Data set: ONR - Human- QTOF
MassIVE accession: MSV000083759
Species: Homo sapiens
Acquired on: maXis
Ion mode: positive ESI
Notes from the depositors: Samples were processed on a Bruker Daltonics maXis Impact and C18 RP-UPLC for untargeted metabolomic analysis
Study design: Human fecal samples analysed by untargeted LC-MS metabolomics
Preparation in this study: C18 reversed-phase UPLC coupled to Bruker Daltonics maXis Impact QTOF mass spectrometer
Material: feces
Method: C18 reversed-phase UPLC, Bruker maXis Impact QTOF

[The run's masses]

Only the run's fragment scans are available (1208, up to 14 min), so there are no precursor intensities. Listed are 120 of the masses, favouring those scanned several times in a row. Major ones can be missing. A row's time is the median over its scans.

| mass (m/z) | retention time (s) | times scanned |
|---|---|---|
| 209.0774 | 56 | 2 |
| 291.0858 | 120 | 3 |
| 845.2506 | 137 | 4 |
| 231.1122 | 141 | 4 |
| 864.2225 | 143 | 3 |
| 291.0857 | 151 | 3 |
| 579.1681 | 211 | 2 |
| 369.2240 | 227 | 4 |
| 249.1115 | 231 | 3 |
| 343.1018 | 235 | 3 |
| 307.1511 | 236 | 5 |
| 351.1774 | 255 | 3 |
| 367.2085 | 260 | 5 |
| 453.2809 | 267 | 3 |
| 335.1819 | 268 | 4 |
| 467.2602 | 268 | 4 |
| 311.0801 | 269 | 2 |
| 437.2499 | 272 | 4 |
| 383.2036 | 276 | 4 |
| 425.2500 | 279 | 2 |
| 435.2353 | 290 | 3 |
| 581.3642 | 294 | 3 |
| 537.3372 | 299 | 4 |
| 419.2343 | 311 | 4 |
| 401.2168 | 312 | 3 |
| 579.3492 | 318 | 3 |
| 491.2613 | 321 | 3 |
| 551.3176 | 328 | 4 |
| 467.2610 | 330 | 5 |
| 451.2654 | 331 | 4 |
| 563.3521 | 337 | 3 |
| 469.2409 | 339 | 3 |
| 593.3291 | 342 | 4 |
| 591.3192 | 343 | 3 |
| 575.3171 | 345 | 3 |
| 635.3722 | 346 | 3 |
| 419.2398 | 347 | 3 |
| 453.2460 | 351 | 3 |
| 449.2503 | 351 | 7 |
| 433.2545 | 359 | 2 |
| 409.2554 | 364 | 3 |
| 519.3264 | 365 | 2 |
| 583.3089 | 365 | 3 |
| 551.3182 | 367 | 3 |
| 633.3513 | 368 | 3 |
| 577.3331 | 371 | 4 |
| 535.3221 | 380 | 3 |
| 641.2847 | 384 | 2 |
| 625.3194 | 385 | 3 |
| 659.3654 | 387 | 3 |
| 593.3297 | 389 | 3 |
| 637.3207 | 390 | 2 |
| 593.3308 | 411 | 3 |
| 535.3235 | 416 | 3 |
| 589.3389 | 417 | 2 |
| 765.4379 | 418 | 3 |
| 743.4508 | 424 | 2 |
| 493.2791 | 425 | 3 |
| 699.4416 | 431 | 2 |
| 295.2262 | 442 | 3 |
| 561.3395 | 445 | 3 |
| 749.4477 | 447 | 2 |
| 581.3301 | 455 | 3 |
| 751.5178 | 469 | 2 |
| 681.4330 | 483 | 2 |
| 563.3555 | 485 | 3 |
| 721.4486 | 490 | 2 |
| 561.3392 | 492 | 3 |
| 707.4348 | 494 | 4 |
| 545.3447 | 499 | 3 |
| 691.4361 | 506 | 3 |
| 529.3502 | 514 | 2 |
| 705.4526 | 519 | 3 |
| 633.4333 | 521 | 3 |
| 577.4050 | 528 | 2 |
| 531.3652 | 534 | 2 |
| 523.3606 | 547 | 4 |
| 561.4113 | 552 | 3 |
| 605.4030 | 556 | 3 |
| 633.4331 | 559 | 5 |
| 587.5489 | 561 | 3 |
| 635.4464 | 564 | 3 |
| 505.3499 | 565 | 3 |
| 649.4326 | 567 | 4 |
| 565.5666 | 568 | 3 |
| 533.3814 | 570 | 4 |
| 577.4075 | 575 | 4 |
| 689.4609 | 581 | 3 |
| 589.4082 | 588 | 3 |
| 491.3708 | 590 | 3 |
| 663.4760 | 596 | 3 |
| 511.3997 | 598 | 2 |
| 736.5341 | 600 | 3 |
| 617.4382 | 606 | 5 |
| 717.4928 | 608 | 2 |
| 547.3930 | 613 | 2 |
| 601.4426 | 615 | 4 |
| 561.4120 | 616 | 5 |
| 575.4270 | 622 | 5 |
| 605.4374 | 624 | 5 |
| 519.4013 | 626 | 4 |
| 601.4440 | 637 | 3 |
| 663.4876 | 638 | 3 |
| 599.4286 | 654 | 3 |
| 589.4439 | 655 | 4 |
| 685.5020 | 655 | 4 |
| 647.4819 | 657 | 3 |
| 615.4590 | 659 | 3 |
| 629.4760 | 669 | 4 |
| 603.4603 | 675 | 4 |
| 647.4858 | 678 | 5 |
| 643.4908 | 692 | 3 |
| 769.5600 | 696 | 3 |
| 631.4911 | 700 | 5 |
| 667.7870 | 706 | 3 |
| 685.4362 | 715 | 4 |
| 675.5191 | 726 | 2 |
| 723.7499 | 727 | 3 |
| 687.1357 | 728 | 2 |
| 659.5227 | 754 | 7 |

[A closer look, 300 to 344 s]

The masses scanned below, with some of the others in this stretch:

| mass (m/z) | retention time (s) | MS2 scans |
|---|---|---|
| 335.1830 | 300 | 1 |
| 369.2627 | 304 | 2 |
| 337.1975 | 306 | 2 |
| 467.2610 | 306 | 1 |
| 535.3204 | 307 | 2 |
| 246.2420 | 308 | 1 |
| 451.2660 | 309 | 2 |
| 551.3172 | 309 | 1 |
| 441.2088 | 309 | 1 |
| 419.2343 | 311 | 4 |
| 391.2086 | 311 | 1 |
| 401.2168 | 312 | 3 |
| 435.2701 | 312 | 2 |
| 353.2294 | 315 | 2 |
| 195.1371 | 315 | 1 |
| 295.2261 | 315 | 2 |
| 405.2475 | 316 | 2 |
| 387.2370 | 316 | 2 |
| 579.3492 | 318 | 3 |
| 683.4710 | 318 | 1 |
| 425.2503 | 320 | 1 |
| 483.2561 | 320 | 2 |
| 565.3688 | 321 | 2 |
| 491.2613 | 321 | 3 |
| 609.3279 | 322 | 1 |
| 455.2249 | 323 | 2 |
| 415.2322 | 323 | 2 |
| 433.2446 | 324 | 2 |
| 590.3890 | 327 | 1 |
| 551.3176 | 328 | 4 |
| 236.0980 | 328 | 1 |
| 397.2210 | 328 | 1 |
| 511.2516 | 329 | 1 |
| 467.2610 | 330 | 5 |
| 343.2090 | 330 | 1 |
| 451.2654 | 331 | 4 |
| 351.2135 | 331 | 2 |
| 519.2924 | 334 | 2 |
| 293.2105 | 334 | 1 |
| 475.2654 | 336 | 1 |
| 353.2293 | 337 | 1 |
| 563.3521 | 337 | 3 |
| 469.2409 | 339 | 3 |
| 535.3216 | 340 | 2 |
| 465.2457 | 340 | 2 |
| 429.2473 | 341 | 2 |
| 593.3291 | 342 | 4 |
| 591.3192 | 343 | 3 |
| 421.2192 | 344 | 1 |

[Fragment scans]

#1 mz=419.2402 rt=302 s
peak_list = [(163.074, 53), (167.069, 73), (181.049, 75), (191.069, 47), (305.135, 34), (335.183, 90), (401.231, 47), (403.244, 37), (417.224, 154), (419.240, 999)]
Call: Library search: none. No formula scored well.

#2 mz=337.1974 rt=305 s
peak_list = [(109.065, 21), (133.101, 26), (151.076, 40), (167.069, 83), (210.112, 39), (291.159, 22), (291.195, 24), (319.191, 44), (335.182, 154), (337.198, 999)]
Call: Ion formula probably C17H30NaO5+. This scan alone may not settle the call.

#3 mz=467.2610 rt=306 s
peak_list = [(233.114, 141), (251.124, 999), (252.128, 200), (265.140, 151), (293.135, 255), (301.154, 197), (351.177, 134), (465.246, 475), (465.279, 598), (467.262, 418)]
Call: Ion C23H40NaO8+, likely [M+Na]+ of C23H40O8; structure open.
Annotated peaks:
  467.262 = C23H40NaO8+ precursor
  351.177 = C17H28NaO6+
  293.135 = C14H22NaO5+
  265.140 = C13H22NaO4+
  251.124 = C12H20NaO4+
  233.114 = C12H18NaO3+

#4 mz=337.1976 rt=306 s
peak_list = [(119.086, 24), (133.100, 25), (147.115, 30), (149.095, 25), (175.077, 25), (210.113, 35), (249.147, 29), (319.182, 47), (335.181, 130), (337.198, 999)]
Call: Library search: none. No formula scored well. Low-mass fragments fit 119.086 C9H11+.

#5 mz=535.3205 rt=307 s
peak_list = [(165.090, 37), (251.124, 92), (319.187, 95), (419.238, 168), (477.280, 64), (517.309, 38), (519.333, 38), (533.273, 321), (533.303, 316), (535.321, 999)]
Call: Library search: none. No formula scored well. Precursor loses H2O to 517.309.

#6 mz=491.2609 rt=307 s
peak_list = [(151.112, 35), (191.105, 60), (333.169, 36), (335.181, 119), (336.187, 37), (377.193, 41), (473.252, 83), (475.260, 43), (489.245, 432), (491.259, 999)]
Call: Ion formula probably C25H40NaO8+.

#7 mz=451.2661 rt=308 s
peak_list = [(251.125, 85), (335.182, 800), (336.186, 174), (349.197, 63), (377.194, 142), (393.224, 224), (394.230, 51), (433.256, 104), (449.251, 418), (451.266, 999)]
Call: Ion formula probably C23H40NaO7+.
Annotated peaks:
  451.266 = C23H40NaO7+ precursor
  433.256 = C23H38NaO6+ loss of H2O
  393.224 = C20H34NaO6+ loss of C3H6O
  377.194 = C19H30NaO6+ loss of C4H10O
  349.197 = C18H30NaO5+
  335.182 = C17H28NaO5+
  251.125 = C12H20NaO4+

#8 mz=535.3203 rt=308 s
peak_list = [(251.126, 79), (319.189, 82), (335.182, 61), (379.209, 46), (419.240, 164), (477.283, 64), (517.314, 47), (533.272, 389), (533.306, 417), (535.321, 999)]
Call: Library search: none. No formula scored well.

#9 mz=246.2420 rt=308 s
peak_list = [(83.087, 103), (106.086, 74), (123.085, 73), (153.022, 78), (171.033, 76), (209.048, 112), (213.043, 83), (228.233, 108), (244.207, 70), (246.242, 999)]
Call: Ion formula probably C14H32NO2+.

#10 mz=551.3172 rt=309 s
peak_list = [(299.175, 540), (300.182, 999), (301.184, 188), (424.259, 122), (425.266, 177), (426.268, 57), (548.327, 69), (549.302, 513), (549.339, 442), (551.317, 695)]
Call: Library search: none. No formula scored well.

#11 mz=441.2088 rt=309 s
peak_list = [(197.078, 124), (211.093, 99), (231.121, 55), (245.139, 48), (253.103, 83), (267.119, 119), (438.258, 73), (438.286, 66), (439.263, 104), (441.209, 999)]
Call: Ion formula probably C20H34NaO9+.
Annotated peaks:
  441.209 = C20H34NaO9+ precursor
  267.119 = C12H20NaO5+
  253.103 = C11H18NaO5+
  245.139 = C12H21O5+
  211.093 = C9H16NaO4+
  197.078 = C8H14NaO4+

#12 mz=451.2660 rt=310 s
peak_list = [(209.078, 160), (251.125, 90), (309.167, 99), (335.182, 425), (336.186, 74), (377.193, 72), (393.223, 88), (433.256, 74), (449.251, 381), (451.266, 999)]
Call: Ion formula probably C23H40NaO7+.
Annotated peaks:
  451.266 = C23H40NaO7+ precursor
  433.256 = C23H38NaO6+ loss of H2O
  393.223 = C20H34NaO6+ loss of C3H6O
  377.193 = C19H30NaO6+ loss of C4H10O
  335.182 = C17H28NaO5+
  309.167 = C15H26NaO5+
  251.125 = C12H20NaO4+
  209.078 = C9H14NaO4+

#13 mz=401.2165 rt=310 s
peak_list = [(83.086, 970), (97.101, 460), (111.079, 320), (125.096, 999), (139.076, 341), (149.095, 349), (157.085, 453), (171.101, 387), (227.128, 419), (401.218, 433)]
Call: The ion is C20H33O8+.
Annotated peaks:
  401.218 = C20H33O8+ precursor
  227.128 = C12H19O4+
  171.101 = C9H15O3+
  157.085 = C8H13O3+
  149.095 = C10H13O+
  139.076 = C8H11O2+
  125.096 = C8H13O+
  97.101 = C7H13+
  83.086 = C6H11+

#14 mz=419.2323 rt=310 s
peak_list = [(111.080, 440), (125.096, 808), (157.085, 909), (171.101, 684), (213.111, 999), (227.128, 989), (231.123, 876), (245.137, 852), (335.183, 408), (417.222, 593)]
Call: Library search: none. No formula scored well. Low-mass fragments fit 125.096 C8H13O+, 111.080 C7H11O+.

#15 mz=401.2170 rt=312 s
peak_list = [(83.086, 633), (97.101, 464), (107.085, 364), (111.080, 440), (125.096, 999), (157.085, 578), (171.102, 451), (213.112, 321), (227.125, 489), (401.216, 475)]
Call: Ion formula probably C20H33O8+. This scan alone may not settle the call.
Annotated peaks:
  401.216 = C20H33O8+ precursor
  213.112 = C11H17O4+
  171.102 = C9H15O3+
  157.085 = C8H13O3+
  125.096 = C8H13O+
  111.080 = C7H11O+
  107.085 = C8H11+
  97.101 = C7H13+
  83.086 = C6H11+

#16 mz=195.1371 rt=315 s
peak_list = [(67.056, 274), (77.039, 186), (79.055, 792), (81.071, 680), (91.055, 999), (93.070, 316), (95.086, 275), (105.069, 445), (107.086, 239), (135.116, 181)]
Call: The ion is C12H19O2+.
Annotated peaks:
  135.116 = C10H15+ loss of C2H4O2
  107.086 = C8H11+ loss of C4H8O2
  105.069 = C8H9+ loss of C4H10O2
  93.070 = C7H9+
  91.055 = C7H7+
  79.055 = C6H7+
  77.039 = C6H5+

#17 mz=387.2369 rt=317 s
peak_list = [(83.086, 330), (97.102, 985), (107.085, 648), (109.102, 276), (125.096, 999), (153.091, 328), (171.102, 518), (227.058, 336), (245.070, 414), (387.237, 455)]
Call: The ion is C20H35O7+.
Annotated peaks:
  387.237 = C20H35O7+ precursor
  153.091 = C9H13O2+
  125.096 = C8H13O+
  109.102 = C8H13+
  107.085 = C8H11+
  97.102 = C7H13+

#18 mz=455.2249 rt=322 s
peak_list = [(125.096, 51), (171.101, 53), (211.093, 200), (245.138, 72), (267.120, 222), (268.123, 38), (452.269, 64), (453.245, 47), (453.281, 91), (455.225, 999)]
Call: Ion formula probably C21H36NaO9+.
Annotated peaks:
  455.225 = C21H36NaO9+ precursor
  267.120 = C12H20NaO5+
  245.138 = C12H21O5+
  211.093 = C9H16NaO4+
  171.101 = C9H15O3+
  125.096 = C8H13O+

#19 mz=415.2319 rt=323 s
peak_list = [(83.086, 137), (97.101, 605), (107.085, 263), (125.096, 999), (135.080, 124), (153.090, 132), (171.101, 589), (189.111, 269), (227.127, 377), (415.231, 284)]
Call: The ion is C21H35O8+.
Annotated peaks:
  415.231 = C21H35O8+ precursor
  227.127 = C12H19O4+
  189.111 = C9H17O4+
  171.101 = C9H15O3+
  153.090 = C9H13O2+
  135.080 = C9H11O+
  125.096 = C8H13O+
  107.085 = C8H11+
  97.101 = C7H13+
  83.086 = C6H11+

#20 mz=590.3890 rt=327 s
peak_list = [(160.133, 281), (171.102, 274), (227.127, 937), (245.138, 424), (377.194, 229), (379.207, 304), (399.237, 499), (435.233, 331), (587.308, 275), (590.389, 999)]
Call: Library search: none. No formula scored well. Low-mass fragments fit 171.102 C9H15O3+, 160.133 C8H18NO2+.

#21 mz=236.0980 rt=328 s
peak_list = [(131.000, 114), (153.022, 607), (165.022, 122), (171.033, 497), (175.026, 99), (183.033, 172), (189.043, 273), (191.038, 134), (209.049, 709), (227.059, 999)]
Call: Likely calcium adduct ion: CaC8H22NO2S+.

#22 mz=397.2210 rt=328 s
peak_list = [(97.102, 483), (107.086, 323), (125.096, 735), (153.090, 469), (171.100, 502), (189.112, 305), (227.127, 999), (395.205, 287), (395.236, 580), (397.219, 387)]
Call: Ion formula probably C21H33O7+.
Annotated peaks:
  397.219 = C21H33O7+ precursor
  227.127 = C12H19O4+
  189.112 = C9H17O4+
  171.100 = C9H15O3+
  153.090 = C9H13O2+
  125.096 = C8H13O+
  107.086 = C8H11+

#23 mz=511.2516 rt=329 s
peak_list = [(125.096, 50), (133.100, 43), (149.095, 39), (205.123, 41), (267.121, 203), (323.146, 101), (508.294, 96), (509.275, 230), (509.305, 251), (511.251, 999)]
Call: Ion formula probably C24H40NaO10+.

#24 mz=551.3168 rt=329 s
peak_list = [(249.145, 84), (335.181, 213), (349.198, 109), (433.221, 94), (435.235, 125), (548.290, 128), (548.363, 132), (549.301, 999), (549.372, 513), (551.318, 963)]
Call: Ion formula probably C28H48NaO9+.

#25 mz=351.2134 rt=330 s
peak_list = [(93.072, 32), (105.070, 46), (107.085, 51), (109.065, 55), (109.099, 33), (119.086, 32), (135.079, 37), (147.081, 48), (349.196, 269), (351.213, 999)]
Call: Ion formula probably C18H32NaO5+.

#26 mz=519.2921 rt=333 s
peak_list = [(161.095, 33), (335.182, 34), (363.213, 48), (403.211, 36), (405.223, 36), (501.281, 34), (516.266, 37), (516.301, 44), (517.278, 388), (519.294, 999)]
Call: Ion formula probably C27H44NaO8+.

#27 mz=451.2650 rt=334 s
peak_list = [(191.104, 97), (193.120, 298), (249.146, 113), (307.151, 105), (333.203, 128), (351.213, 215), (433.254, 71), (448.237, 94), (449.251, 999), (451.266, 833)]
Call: Ion formula probably C23H40NaO7+. This scan alone may not settle the call.

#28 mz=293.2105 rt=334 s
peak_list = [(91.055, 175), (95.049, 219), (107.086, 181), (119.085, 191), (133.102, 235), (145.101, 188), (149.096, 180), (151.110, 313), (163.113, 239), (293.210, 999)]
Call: The ion is C18H29O3+.

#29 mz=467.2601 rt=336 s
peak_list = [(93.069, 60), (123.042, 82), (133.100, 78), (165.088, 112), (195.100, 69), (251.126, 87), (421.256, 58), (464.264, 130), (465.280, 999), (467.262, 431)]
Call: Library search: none. No formula scored well. Low-mass fragments fit 133.100 C10H13+, 93.069 C7H9+.

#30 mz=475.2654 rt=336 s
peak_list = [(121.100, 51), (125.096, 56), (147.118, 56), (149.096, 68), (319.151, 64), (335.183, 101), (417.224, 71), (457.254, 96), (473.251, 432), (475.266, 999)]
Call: Ion formula probably C25H40NaO7+.
Annotated peaks:
  475.266 = C25H40NaO7+ precursor
  457.254 = C25H38NaO6+ loss of H2O
  335.183 = C17H28NaO5+
  319.151 = C16H24NaO5+
  149.096 = C10H13O+
  125.096 = C8H13O+
  121.100 = C9H13+

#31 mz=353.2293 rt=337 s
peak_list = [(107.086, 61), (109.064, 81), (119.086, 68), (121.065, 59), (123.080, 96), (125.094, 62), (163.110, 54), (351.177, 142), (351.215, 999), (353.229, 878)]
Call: Ion formula probably C18H34NaO5+. This scan alone may not settle the call.

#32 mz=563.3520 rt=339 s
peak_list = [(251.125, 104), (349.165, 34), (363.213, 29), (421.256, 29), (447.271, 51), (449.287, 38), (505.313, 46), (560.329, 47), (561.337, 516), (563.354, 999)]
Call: Ion formula probably C30H52NaO8+. This scan alone may not settle the call.

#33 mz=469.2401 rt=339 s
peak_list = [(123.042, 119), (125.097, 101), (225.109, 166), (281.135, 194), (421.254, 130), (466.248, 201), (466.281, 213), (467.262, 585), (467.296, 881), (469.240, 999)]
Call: Ion formula probably C22H38NaO9+.

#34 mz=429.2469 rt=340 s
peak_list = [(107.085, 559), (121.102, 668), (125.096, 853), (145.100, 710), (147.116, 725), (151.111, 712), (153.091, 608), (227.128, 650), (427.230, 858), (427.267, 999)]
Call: Ion formula probably C22H37O8+.
Annotated peaks:
  153.091 = C9H13O2+
  151.111 = C10H15O+
  147.116 = C11H15+
  145.100 = C11H13+
  125.096 = C8H13O+
  107.085 = C8H11+

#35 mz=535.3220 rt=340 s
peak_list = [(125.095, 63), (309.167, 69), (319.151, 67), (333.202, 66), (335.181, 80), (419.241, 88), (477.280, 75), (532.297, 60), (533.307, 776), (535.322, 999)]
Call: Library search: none. No formula scored well.

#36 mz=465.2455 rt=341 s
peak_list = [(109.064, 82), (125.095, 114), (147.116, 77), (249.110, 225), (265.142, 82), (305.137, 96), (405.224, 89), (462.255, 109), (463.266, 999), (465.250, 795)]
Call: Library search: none. No formula scored well. Low-mass fragments fit 147.116 C11H15+.

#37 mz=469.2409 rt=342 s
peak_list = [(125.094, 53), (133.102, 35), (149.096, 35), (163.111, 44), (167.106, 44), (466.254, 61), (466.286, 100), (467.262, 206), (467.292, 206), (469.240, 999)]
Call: Ion formula probably C22H38NaO9+. This scan alone may not settle the call.

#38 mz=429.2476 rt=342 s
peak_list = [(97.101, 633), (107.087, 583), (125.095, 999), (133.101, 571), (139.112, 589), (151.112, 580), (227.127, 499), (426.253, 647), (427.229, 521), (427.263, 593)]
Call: Ion C22H37O8+, likely [M+H]+ of C22H36O8; structure open.
Annotated peaks:
  227.127 = C12H19O4+
  139.112 = C9H15O+
  133.101 = C10H13+
  125.095 = C8H13O+
  97.101 = C7H13+

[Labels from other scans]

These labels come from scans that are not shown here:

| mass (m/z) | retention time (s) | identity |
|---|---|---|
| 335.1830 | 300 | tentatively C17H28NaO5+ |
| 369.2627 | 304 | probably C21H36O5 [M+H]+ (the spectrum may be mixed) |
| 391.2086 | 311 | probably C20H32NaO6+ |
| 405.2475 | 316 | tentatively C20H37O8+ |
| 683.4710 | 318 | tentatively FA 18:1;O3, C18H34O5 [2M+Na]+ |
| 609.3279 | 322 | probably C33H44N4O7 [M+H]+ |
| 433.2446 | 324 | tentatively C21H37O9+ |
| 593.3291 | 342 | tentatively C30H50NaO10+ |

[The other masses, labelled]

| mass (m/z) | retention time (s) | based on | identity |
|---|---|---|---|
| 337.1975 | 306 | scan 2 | tentatively C17H30NaO5+ |
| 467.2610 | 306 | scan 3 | probably C23H40O8 [M+Na]+ |
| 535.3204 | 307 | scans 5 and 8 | unknown |
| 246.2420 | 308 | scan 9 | tentatively C14H32NO2+ |
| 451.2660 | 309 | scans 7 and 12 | tentatively C23H40NaO7+ |
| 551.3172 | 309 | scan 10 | unknown |
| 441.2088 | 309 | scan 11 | tentatively C20H34NaO9+ |
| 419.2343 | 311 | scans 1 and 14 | unknown |
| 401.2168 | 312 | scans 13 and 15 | C20H33O8+ |
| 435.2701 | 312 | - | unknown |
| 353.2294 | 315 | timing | probably [M+Na]+ of the molecule that gives 683.4710 (tentatively FA 18:1;O3) |
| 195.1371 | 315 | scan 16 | C12H19O2+ |
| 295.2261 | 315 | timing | probably [M+H-2H2O]+ of the molecule that gives 683.4710 (tentatively FA 18:1;O3) |
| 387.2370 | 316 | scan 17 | C20H35O7+ |
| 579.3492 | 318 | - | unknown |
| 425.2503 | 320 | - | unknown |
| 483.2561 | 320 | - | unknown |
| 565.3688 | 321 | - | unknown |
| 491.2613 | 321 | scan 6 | tentatively C25H40NaO8+ |
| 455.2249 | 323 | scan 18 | tentatively C21H36NaO9+ |
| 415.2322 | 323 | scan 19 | C21H35O8+ |
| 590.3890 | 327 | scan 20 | unknown |
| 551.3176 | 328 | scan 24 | tentatively C28H48NaO9+ |
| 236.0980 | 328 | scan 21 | probably a calcium adduct ion |
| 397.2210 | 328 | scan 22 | tentatively C21H33O7+ |
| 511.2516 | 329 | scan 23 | tentatively C24H40NaO10+ |
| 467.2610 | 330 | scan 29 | unknown |
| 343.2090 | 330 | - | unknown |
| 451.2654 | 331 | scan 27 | tentatively C23H40NaO7+ |
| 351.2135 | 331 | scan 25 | tentatively C18H32NaO5+ |
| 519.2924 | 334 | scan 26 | tentatively C27H44NaO8+ |
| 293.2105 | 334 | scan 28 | probably C18H29O3+ |
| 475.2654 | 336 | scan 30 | tentatively C25H40NaO7+ |
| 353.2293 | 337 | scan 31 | tentatively C18H34NaO5+ |
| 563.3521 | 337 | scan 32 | tentatively C30H52NaO8+ |
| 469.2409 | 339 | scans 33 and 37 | tentatively C22H38NaO9+ |
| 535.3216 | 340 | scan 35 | unknown |
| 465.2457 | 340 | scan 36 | unknown |
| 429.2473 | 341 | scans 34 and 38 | probably C22H36O8 [M+H]+ |
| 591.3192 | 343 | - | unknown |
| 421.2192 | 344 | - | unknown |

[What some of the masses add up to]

- At 318 s, 3 masses probably come from one molecule, tentatively FA 18:1;O3 (C18H34O5): 683.4710 [2M+Na]+, 353.2294 [M+Na]+ and 295.2261 [M+H-2H2O]+.